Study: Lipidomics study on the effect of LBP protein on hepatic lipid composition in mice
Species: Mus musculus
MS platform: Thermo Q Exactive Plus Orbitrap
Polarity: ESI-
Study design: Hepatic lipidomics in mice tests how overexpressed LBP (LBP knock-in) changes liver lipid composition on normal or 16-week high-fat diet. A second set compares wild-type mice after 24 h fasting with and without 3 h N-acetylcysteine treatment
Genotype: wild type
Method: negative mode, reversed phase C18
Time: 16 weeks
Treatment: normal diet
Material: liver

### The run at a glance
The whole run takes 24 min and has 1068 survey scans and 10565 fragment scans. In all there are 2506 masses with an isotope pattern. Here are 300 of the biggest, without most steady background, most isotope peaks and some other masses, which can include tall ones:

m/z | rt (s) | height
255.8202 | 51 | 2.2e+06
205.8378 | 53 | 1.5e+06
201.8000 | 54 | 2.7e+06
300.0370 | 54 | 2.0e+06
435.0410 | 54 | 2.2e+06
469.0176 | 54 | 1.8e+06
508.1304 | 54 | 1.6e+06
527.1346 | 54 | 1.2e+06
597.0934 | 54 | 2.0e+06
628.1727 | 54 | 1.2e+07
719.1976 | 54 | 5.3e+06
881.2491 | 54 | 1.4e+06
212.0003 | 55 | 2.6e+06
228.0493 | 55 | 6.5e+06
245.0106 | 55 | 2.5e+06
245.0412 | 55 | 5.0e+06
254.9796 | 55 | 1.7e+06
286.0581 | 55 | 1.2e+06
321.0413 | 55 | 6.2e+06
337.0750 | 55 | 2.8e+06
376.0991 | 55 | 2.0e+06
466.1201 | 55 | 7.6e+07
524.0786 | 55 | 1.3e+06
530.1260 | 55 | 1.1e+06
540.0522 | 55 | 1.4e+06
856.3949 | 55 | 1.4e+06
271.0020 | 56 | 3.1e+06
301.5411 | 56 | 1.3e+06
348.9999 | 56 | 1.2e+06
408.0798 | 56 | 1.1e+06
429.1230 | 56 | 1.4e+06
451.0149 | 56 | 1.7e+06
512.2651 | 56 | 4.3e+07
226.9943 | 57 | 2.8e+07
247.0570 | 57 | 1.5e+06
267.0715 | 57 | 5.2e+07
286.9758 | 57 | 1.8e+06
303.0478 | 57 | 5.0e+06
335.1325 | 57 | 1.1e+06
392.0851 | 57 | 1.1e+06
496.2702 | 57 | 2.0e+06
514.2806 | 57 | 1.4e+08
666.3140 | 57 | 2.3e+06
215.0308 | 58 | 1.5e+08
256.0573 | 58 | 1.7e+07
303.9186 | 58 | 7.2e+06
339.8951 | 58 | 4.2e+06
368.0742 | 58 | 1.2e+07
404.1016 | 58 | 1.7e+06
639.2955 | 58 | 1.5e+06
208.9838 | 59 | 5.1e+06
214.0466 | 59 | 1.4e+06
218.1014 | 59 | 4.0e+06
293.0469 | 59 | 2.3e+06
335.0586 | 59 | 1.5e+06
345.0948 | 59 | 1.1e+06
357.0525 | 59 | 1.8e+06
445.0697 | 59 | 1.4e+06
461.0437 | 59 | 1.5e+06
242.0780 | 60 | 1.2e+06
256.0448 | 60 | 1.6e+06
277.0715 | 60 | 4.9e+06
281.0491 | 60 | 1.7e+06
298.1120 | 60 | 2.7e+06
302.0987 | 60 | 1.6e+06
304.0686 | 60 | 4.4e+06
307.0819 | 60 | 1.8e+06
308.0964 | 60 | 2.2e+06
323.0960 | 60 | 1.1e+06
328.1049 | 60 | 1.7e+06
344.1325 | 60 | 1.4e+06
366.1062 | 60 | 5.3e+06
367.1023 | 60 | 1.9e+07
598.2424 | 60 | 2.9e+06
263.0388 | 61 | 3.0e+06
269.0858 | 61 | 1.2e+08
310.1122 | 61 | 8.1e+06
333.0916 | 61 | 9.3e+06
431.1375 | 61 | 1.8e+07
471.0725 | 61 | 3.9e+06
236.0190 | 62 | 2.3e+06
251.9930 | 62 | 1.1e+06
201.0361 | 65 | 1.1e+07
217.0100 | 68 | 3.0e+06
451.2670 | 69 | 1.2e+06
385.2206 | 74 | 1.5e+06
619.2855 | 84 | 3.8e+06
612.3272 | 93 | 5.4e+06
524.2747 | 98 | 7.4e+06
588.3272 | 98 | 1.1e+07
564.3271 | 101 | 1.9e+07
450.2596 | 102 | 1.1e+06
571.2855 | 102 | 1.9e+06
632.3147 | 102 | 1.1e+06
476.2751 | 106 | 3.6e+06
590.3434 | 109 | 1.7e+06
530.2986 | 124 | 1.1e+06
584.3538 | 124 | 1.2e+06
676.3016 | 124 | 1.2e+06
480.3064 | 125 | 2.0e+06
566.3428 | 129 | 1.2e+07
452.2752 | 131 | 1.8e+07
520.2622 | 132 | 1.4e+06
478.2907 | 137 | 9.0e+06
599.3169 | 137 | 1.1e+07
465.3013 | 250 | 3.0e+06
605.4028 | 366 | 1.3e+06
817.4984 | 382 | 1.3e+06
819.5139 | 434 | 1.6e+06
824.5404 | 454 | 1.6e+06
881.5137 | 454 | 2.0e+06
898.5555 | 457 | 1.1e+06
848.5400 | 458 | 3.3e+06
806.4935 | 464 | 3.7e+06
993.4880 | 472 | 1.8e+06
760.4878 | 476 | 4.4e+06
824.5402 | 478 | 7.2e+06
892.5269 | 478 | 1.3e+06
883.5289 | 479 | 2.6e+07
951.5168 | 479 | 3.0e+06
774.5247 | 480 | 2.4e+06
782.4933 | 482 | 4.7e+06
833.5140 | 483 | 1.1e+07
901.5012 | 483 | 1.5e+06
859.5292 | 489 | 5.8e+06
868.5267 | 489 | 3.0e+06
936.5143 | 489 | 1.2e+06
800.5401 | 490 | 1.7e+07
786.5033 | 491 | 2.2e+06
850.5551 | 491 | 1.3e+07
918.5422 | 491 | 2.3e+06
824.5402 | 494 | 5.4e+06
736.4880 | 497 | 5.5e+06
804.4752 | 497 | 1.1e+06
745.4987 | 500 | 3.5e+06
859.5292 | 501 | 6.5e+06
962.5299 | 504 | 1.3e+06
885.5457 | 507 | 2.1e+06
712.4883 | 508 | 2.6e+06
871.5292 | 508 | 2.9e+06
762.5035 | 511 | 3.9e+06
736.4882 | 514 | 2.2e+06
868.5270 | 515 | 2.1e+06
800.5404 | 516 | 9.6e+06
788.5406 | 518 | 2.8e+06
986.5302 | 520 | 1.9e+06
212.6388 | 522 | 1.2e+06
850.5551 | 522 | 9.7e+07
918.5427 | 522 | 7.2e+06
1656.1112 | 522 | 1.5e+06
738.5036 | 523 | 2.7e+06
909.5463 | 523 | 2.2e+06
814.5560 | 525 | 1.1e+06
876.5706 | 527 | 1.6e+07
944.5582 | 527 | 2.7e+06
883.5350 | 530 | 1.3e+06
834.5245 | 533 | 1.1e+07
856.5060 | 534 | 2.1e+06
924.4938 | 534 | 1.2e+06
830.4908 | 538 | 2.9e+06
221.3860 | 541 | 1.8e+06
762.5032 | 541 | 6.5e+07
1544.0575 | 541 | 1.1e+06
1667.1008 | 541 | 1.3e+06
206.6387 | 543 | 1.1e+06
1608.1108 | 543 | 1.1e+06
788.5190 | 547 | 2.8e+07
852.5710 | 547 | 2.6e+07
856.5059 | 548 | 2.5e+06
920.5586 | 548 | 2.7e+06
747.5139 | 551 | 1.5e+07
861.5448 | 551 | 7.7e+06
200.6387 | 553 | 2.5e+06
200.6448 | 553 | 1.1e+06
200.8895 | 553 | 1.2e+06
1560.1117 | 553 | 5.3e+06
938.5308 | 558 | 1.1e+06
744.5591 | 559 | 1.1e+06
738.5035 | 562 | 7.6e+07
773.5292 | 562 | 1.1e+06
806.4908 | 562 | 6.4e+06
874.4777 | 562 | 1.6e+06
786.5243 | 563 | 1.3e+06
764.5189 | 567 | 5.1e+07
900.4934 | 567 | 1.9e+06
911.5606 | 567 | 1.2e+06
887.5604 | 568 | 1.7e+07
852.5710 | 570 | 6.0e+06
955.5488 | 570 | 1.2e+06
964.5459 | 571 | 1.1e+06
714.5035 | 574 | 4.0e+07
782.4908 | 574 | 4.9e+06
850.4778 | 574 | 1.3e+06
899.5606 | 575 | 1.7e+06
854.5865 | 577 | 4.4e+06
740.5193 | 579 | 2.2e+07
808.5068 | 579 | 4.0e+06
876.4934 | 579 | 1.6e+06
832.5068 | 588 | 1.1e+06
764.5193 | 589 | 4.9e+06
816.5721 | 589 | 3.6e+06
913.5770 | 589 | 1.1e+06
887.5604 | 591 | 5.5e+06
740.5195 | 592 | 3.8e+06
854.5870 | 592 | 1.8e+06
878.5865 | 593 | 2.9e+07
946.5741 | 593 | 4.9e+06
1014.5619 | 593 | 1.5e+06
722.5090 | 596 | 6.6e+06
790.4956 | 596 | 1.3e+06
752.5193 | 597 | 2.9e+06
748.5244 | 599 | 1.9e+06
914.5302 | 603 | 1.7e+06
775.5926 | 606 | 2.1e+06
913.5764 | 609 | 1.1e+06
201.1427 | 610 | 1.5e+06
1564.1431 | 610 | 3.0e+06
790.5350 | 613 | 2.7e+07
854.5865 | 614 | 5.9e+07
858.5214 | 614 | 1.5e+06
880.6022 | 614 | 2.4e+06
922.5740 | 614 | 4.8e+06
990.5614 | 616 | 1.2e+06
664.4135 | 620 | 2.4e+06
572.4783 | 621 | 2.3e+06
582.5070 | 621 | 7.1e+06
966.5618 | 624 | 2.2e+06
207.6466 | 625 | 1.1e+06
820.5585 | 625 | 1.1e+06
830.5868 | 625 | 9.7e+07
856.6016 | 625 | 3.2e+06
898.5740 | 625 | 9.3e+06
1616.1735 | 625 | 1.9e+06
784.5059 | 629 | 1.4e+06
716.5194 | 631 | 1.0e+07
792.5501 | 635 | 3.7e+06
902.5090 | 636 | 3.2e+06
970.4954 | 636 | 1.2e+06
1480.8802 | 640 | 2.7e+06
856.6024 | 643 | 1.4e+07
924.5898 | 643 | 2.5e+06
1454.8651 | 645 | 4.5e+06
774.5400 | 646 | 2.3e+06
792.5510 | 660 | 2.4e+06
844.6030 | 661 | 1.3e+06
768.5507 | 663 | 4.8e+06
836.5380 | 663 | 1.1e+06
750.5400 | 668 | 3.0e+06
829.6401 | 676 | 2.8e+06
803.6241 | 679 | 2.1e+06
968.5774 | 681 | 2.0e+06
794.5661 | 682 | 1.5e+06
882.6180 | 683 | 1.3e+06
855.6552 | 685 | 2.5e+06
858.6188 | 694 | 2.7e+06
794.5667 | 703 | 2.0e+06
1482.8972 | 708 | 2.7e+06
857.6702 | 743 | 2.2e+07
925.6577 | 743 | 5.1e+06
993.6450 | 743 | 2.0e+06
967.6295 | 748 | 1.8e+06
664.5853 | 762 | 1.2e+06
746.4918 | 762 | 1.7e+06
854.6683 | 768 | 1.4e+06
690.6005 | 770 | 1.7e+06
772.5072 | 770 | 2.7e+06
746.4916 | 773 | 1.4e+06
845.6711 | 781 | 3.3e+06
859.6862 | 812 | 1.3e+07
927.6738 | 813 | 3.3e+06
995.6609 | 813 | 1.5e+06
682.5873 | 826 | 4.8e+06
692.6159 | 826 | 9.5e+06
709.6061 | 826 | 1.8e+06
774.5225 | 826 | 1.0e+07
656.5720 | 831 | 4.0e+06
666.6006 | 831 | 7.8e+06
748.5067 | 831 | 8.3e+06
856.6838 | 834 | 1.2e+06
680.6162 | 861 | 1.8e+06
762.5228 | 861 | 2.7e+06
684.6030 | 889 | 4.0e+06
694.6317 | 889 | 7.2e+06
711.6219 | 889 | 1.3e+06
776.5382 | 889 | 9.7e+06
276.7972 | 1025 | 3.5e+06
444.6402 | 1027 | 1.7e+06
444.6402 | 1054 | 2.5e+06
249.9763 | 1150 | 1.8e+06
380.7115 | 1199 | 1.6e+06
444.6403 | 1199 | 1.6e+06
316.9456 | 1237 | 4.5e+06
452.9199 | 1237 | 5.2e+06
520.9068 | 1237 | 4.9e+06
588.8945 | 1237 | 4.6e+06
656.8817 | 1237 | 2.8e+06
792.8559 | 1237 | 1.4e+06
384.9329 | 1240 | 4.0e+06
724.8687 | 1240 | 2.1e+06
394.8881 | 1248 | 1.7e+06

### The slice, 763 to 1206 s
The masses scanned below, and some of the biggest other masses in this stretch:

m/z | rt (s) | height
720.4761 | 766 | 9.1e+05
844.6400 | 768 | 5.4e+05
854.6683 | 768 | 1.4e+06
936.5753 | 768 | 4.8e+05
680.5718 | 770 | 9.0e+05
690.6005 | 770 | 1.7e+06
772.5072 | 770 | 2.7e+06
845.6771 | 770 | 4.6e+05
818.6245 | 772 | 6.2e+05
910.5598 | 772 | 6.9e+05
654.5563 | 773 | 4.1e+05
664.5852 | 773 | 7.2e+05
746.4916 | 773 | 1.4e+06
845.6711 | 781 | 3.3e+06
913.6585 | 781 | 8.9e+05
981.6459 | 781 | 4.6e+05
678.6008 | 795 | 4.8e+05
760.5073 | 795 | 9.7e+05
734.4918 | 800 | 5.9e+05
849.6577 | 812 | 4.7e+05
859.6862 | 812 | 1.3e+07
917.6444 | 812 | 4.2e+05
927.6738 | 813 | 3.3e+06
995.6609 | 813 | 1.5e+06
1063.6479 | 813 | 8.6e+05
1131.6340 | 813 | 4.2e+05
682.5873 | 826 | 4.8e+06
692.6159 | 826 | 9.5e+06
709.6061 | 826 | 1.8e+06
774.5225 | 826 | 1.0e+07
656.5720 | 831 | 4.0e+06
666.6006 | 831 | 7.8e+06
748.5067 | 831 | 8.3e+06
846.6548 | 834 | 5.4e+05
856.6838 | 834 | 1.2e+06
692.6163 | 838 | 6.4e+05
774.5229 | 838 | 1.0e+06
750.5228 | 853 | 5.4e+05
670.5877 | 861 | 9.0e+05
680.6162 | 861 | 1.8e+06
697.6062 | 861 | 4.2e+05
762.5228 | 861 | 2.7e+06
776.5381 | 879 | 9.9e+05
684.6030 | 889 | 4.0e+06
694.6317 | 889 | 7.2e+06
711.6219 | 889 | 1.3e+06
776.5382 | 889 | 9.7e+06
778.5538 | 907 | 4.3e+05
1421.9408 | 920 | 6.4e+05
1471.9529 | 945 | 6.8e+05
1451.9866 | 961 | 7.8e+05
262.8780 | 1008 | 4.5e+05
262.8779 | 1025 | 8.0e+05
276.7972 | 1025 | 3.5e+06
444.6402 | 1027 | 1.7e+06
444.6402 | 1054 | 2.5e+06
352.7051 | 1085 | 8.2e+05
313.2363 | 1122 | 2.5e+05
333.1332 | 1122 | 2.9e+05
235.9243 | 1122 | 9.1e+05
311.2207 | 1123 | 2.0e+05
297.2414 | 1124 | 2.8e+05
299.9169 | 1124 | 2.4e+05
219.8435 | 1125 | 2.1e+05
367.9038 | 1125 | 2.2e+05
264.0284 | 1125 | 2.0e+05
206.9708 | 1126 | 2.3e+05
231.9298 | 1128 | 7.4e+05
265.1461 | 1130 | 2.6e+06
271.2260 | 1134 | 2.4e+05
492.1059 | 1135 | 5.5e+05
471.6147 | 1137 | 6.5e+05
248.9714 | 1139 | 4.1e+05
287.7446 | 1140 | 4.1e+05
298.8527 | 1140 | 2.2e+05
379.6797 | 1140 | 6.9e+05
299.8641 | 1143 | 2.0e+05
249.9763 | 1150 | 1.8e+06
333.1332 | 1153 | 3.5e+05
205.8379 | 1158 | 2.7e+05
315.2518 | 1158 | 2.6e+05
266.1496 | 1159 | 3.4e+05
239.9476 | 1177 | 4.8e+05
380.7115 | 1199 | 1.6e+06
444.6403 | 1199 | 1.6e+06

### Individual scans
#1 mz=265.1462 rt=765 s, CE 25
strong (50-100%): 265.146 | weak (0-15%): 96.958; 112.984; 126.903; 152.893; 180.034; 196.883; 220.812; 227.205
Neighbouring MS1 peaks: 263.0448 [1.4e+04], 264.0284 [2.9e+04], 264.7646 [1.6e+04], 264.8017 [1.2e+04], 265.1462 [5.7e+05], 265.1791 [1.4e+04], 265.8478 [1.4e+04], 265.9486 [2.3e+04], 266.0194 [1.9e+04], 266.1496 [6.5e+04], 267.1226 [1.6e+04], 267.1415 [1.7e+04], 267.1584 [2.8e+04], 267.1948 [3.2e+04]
Reads as inorganic or metal-containing ion.

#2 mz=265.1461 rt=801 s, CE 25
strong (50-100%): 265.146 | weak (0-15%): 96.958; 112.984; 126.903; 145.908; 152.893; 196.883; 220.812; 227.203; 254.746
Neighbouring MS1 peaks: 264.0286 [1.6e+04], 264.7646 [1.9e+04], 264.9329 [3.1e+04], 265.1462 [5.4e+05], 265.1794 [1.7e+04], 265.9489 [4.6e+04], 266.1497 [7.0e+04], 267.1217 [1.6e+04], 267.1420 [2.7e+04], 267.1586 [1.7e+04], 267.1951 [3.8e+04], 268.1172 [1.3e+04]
Reads as inorganic or metal-containing ion.

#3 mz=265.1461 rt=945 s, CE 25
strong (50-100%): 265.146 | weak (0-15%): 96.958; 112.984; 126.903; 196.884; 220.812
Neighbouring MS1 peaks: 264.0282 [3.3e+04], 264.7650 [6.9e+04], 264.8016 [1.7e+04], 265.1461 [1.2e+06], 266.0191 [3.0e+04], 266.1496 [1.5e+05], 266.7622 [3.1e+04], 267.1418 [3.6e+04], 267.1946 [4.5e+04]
Reads as inorganic or metal-containing ion.

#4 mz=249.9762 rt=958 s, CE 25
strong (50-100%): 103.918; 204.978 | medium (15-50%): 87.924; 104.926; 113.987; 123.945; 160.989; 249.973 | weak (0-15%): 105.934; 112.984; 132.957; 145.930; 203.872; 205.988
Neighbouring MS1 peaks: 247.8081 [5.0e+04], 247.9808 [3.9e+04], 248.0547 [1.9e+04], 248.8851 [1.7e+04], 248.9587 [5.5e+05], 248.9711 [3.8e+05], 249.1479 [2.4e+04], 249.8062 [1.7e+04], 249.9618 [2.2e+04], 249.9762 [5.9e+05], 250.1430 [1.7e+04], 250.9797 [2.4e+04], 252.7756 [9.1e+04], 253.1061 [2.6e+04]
Reads as inorganic or metal-containing ion.

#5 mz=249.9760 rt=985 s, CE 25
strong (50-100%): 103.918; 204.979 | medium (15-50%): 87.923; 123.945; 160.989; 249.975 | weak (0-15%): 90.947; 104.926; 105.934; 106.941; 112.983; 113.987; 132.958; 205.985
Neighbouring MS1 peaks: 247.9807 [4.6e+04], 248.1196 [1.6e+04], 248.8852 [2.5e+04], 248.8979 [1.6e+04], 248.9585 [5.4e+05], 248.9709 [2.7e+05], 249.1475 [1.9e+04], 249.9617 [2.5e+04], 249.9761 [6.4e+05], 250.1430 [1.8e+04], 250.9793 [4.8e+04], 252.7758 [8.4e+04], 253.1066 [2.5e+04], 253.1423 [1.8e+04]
Reads as inorganic or metal-containing ion.

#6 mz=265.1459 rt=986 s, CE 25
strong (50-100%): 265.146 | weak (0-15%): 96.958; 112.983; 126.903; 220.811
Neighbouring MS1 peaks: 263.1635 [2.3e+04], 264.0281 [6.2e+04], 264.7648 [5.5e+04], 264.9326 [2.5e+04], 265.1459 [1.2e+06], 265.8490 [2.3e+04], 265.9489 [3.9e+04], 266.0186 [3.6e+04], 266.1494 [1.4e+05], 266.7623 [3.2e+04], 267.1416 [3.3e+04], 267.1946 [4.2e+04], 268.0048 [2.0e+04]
Reads as inorganic or metal-containing ion.

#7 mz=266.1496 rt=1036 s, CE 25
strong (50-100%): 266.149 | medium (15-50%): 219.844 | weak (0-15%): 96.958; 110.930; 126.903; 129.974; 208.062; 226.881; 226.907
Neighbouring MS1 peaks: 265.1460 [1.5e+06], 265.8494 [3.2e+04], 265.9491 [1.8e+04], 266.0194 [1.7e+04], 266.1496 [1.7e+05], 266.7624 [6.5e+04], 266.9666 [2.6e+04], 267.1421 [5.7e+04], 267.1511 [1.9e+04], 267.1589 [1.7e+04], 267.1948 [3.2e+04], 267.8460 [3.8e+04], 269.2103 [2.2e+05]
Reads as inorganic or metal-containing ion.

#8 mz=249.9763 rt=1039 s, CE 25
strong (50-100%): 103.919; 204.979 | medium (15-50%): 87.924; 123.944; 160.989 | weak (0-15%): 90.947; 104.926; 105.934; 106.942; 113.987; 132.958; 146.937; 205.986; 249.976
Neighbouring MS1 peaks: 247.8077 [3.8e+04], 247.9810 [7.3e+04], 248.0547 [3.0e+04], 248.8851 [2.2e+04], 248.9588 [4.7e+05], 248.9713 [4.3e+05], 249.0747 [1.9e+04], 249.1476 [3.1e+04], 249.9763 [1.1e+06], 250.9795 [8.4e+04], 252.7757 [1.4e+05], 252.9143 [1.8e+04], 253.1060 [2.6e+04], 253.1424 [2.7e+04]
Reads as inorganic or metal-containing ion.

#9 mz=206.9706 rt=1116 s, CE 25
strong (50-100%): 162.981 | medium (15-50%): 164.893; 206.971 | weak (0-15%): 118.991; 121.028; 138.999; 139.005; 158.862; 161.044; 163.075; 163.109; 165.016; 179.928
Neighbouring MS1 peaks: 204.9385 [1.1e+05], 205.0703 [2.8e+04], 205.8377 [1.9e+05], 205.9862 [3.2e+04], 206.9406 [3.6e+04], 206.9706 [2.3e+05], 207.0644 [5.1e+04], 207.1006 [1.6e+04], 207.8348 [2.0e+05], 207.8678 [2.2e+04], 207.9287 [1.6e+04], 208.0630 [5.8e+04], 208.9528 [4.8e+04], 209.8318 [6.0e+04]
Reads as inorganic or metal-containing ion.

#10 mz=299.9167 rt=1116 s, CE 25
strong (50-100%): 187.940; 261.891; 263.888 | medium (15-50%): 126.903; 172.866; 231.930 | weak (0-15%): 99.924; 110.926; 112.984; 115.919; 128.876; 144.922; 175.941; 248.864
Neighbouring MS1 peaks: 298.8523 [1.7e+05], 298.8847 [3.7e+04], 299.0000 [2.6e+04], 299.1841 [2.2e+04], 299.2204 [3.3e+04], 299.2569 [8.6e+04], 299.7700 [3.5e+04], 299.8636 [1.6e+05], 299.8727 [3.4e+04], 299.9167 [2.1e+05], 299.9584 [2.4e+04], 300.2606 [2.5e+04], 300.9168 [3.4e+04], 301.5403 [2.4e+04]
Reads as inorganic or metal-containing ion. The spectrum may be mixed.

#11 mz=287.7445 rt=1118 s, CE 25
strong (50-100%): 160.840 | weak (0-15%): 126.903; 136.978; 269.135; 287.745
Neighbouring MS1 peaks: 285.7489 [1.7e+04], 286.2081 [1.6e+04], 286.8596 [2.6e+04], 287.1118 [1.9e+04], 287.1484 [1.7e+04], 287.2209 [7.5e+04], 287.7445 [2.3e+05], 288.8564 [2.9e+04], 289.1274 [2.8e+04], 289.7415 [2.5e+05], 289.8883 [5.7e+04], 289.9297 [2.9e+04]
Reads as inorganic or metal-containing ion.

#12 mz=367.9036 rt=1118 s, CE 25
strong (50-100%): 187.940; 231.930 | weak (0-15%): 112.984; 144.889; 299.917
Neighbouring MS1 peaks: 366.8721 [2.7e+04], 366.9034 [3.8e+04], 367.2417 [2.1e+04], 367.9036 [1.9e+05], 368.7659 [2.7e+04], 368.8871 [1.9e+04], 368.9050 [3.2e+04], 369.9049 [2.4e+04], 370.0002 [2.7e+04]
Reads as inorganic or metal-containing ion.

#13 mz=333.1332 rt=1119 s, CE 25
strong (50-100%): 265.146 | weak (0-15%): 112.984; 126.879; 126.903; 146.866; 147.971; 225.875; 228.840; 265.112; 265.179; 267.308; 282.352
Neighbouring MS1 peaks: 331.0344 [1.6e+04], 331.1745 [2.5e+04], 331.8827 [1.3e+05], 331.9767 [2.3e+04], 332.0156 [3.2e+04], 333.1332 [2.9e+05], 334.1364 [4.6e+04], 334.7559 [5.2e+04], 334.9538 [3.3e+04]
Tentative composition C13H26NaO6S-. Another ion of the same compound would help confirm this.
Peaks:
265.146 C12H25O4S- loss of CHNaO2

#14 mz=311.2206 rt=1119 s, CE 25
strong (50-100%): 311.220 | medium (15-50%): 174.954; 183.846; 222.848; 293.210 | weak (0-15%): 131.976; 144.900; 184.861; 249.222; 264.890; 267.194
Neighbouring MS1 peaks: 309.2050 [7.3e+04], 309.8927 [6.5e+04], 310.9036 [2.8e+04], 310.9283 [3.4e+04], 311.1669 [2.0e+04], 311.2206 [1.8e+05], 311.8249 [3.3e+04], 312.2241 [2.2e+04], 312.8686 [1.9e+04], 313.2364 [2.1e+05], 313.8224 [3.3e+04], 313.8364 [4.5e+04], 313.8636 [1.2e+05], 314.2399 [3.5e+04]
Tentative composition C18H31O4-.

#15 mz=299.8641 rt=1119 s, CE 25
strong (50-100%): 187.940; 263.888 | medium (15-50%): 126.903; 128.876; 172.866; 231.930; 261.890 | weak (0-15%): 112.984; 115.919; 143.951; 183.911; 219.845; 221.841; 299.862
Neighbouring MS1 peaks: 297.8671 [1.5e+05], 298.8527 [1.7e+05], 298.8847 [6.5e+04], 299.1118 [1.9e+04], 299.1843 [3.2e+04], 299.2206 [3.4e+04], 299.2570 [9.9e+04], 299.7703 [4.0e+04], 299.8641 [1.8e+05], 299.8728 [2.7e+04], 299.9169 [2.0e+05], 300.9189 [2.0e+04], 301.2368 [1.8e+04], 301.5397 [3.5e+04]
Reads as inorganic or metal-containing ion. The spectrum may be mixed.

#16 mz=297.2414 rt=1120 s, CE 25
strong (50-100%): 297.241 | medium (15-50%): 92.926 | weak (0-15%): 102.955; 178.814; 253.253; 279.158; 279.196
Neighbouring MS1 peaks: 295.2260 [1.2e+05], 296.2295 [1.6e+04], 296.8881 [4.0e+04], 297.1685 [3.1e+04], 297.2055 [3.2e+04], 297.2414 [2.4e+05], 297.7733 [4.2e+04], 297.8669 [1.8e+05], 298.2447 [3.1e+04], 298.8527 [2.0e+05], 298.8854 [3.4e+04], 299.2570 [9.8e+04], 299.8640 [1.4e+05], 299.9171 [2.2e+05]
Reads as inorganic or metal-containing ion.

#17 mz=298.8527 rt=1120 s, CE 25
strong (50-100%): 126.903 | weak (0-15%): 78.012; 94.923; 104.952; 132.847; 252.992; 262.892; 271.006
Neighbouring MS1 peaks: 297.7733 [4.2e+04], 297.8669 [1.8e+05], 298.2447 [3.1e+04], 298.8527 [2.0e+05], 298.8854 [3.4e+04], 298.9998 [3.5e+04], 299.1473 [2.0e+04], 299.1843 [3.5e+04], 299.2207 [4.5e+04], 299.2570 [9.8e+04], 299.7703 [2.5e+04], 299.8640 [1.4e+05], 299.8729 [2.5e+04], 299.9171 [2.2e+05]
Reads as inorganic or metal-containing ion. The spectrum may be mixed.

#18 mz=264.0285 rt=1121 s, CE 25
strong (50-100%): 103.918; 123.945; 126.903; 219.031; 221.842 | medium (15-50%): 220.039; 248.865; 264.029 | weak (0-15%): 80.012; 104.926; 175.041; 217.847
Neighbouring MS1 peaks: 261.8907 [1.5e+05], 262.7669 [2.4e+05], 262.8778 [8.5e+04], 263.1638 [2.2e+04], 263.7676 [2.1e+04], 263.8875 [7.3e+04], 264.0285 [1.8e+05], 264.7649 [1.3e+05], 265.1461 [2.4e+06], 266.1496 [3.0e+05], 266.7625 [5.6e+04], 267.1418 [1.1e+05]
Reads as inorganic or metal-containing ion.

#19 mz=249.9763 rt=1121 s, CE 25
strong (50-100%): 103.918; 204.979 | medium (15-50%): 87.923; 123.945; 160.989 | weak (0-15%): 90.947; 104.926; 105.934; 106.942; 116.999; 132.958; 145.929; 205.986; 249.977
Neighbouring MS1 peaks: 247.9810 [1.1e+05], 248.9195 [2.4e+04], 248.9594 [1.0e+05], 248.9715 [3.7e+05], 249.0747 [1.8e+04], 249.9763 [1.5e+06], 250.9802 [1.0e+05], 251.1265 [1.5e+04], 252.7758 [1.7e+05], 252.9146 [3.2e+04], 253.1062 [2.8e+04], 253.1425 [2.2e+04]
Reads as inorganic or metal-containing ion.

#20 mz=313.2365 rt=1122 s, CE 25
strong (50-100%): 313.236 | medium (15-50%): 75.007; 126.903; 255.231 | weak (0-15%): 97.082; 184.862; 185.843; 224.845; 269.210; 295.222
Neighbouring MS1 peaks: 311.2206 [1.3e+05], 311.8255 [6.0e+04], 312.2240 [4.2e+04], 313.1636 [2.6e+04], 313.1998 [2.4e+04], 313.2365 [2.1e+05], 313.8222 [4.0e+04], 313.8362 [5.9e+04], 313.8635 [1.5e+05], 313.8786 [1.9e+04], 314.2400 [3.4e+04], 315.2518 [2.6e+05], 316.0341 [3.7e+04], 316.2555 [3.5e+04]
Tentative composition C18H33O4-. This scan alone may not settle the call.

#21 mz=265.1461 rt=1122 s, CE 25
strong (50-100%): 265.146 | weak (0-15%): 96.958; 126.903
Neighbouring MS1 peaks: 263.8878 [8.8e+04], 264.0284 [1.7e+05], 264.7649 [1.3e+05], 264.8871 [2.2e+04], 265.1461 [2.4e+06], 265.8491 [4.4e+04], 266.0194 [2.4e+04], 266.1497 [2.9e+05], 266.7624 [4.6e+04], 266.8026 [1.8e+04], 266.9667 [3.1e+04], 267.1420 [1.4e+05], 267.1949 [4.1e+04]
Reads as inorganic or metal-containing ion.

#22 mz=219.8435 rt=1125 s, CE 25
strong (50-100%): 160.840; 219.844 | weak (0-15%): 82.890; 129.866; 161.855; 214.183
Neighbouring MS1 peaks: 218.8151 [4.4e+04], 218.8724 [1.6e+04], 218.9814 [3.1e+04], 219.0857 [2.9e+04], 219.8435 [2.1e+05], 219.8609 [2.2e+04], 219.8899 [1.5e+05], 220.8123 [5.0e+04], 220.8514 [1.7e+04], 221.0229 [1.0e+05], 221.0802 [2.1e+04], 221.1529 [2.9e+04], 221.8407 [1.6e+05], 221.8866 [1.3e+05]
Reads as inorganic or metal-containing ion. This scan alone may not settle the call.

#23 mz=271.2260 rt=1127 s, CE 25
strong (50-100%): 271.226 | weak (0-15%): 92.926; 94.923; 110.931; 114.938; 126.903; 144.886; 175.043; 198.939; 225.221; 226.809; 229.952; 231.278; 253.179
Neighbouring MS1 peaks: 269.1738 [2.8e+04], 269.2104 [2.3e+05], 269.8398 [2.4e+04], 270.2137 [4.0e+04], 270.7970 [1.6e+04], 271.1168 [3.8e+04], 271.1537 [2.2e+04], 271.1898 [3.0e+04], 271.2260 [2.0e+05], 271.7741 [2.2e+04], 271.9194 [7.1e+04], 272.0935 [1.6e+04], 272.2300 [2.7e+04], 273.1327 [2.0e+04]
Composition C16H31O3-; not identified further. This scan alone may not settle the call.

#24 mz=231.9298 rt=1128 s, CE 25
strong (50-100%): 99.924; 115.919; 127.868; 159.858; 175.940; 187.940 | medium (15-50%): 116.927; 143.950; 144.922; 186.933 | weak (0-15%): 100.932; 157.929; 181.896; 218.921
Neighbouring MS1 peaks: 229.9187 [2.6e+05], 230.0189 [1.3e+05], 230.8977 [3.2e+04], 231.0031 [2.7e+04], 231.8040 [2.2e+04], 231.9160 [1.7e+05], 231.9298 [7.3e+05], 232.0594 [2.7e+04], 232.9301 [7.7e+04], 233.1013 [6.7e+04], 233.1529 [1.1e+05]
Reads as inorganic or metal-containing ion.

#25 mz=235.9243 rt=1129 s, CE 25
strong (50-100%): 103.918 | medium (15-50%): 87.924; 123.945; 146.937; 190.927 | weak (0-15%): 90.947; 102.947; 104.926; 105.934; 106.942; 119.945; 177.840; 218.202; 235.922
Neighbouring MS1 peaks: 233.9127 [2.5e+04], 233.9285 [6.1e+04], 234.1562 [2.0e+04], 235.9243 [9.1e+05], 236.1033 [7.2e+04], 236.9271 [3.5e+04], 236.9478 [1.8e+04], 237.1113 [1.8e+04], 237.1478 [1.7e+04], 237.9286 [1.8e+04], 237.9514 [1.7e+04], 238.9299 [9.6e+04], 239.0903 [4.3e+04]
Reads as inorganic or metal-containing ion.

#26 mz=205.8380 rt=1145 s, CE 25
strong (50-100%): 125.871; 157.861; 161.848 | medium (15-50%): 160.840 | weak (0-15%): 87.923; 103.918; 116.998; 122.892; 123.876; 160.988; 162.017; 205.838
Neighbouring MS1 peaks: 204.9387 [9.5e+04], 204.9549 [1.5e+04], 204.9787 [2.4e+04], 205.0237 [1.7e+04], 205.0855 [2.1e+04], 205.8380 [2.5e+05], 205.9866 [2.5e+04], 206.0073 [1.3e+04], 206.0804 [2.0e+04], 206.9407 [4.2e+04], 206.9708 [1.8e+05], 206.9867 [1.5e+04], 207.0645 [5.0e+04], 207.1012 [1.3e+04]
Reads as inorganic or metal-containing ion.

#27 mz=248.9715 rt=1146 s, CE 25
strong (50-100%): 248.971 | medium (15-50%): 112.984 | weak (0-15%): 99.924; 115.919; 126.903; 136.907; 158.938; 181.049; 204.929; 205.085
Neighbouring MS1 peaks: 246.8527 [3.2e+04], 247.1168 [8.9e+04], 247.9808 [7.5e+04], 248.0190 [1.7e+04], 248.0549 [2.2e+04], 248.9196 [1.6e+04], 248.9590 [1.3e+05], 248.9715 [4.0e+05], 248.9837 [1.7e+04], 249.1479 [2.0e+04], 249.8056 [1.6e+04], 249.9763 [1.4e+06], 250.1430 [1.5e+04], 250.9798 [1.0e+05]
Reads as inorganic or metal-containing ion.

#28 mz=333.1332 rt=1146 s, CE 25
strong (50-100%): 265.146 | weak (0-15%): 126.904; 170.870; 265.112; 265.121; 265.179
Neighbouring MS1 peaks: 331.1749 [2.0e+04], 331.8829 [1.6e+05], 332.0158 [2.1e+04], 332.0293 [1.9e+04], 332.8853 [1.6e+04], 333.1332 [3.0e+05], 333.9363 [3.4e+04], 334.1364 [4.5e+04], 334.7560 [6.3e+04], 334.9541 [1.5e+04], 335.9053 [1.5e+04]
Tentatively Dodecyl sulfate, CCCCCCCCCCCCOS(=O)(=O)O or a related isomer (C12H26O4S, [M-H+HCOONa]-). Another ion of the same compound would help confirm this.
Peaks:
265.146 C12H25O4S- loss of CHNaO2

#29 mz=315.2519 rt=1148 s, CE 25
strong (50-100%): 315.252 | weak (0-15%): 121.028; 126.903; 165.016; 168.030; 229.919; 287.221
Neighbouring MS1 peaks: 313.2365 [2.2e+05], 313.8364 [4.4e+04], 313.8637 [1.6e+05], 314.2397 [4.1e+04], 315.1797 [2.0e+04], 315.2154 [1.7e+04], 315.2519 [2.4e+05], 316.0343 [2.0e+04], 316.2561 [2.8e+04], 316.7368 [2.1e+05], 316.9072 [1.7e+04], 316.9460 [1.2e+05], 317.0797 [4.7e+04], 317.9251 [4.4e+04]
Tentative composition C18H35O4-. This scan alone may not settle the call.

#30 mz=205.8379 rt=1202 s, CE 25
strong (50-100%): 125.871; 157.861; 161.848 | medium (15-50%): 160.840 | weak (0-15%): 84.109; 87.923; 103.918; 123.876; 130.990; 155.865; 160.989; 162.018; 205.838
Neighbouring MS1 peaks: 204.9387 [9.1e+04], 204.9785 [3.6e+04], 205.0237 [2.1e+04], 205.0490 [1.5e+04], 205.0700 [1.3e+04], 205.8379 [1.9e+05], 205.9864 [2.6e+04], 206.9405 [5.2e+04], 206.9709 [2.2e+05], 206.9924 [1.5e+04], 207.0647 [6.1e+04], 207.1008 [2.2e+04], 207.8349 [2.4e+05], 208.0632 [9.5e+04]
Reads as inorganic or metal-containing ion. This scan alone may not settle the call.

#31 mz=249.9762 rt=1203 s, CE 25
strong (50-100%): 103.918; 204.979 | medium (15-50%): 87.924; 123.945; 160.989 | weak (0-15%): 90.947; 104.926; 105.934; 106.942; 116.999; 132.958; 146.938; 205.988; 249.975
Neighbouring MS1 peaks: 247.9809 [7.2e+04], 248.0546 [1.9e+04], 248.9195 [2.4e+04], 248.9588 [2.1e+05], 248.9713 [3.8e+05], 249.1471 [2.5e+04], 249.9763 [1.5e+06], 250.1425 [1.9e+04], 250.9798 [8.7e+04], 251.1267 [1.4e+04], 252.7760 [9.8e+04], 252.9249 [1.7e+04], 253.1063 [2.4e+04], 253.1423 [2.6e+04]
Reads as inorganic or metal-containing ion.

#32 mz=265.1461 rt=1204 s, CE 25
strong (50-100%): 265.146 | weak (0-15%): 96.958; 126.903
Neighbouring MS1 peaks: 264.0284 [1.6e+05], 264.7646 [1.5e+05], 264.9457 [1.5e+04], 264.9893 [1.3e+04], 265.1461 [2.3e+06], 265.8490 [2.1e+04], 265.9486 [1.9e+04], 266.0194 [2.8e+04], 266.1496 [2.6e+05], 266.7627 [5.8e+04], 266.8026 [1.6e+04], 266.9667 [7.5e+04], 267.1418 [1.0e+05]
Reads as inorganic or metal-containing ion.

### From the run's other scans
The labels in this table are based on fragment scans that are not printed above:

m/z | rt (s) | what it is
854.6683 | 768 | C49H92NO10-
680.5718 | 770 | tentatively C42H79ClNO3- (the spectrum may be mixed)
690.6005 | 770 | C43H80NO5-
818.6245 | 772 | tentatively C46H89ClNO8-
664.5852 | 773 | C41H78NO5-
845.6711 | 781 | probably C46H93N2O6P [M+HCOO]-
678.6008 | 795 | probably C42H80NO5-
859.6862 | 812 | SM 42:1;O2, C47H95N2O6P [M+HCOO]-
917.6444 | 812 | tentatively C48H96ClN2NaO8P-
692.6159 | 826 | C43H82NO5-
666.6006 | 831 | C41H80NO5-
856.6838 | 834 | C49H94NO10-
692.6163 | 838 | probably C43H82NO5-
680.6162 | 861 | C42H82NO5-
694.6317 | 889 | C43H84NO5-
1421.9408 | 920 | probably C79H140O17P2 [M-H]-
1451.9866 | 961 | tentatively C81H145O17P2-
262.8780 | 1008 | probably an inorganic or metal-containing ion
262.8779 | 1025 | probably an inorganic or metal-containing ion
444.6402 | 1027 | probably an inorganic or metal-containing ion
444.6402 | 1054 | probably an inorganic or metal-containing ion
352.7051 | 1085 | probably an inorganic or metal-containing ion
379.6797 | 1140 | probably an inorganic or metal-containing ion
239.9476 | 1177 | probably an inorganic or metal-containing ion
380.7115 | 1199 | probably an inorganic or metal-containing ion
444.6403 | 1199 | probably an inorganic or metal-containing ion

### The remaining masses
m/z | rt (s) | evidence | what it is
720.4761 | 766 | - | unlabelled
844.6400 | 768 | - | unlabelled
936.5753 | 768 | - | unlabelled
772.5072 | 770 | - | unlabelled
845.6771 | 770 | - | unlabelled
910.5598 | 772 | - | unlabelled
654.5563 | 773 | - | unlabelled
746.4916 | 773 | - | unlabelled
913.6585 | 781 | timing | probably [M+HCOO+HCOONa]- of the molecule that gives 845.6711 (C46H93N2O6P)
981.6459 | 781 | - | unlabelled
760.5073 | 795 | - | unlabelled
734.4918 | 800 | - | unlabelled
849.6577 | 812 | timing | probably [M+Cl]- of the molecule that gives 859.6862 (SM 42:1;O2)
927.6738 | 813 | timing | probably [M+HCOO+HCOONa]- of the molecule that gives 859.6862 (SM 42:1;O2)
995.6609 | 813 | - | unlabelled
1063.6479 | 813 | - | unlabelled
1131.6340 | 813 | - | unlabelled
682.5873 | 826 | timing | probably [M+Cl]- of the molecule that gives 692.6159 (C42H81NO3)
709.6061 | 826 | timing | probably [M+NO3]- of the molecule that gives 692.6159 (C42H81NO3)
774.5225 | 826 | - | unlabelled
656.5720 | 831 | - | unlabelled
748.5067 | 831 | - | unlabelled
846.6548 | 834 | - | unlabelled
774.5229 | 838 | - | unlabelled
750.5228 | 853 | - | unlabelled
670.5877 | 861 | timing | probably [M+Cl]- of the molecule that gives 680.6162 (C41H81NO3)
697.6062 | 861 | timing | probably [M+NO3]- of the molecule that gives 680.6162 (C41H81NO3)
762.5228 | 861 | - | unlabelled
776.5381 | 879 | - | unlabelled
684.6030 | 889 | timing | probably [M+Cl]- of the molecule that gives 694.6317 (C42H83NO3)
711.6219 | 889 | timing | probably [M+NO3]- of the molecule that gives 694.6317 (C42H83NO3)
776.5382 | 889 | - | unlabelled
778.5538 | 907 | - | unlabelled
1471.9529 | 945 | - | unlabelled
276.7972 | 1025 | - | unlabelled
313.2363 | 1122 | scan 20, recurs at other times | tentatively C18H33O4- (perhaps background, or a peak's tail)
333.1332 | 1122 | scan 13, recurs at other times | tentatively C13H26NaO6S- (perhaps background, or a peak's tail)
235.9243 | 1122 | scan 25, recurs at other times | probably an inorganic or metal-containing ion (perhaps background, or a peak's tail)
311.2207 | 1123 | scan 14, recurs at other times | tentatively C18H31O4- (perhaps background, or a peak's tail)
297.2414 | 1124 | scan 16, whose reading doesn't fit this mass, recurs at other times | unlabelled (perhaps background, or a peak's tail)
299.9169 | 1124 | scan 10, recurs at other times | probably an inorganic or metal-containing ion (perhaps background, or a peak's tail)
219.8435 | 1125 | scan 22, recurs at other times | probably an inorganic or metal-containing ion (perhaps background, or a peak's tail)
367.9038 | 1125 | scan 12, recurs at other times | probably an inorganic or metal-containing ion (perhaps background, or a peak's tail)
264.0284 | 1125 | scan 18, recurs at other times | probably an inorganic or metal-containing ion (perhaps background, or a peak's tail)
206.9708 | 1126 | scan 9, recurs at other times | probably an inorganic or metal-containing ion (perhaps background, or a peak's tail)
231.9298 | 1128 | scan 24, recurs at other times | probably an inorganic or metal-containing ion (perhaps background, or a peak's tail)
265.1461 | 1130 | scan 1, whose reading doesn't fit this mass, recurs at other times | unlabelled (perhaps background, or a peak's tail)
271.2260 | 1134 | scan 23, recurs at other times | probably C16H31O3- (perhaps background, or a peak's tail)
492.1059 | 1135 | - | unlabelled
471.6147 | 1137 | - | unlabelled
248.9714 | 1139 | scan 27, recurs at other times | probably an inorganic or metal-containing ion (perhaps background, or a peak's tail)
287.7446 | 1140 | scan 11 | probably an inorganic or metal-containing ion
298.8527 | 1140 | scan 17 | probably an inorganic or metal-containing ion
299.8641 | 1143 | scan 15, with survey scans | probably an isotope peak of 297.8671
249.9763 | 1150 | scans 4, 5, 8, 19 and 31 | probably an inorganic or metal-containing ion
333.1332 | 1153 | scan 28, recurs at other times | tentatively Dodecyl sulfate or an isomer, C12H26O4S [M-H+HCOONa]-, usually a lab contaminant (perhaps background, or a peak's tail)
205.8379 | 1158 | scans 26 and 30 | probably an inorganic or metal-containing ion
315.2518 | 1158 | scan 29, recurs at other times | tentatively C18H35O4- (perhaps background, or a peak's tail)
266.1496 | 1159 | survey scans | probably an isotope peak of 265.1461

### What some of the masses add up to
- At 781 s, 2 masses probably come from one molecule, C46H93N2O6P: 845.6711 [M+HCOO]- and 913.6585 [M+HCOO+HCOONa]-.
- At 812 s, 3 masses probably come from one molecule, SM 42:1;O2 (C47H95N2O6P): 859.6862 [M+HCOO]-, 849.6577 [M+Cl]- and 927.6738 [M+HCOO+HCOONa]-.
- At 826 s, 3 masses probably come from one molecule, C42H81NO3: 692.6159 [M+HCOO]-, 682.5873 [M+Cl]- and 709.6061 [M+NO3]-.
- At 861 s, 3 masses probably come from one molecule, C41H81NO3: 680.6162 [M+HCOO]-, 670.5877 [M+Cl]- and 697.6062 [M+NO3]-.
- At 889 s, 3 masses probably come from one molecule, C42H83NO3: 694.6317 [M+HCOO]-, 684.6030 [M+Cl]- and 711.6219 [M+NO3]-.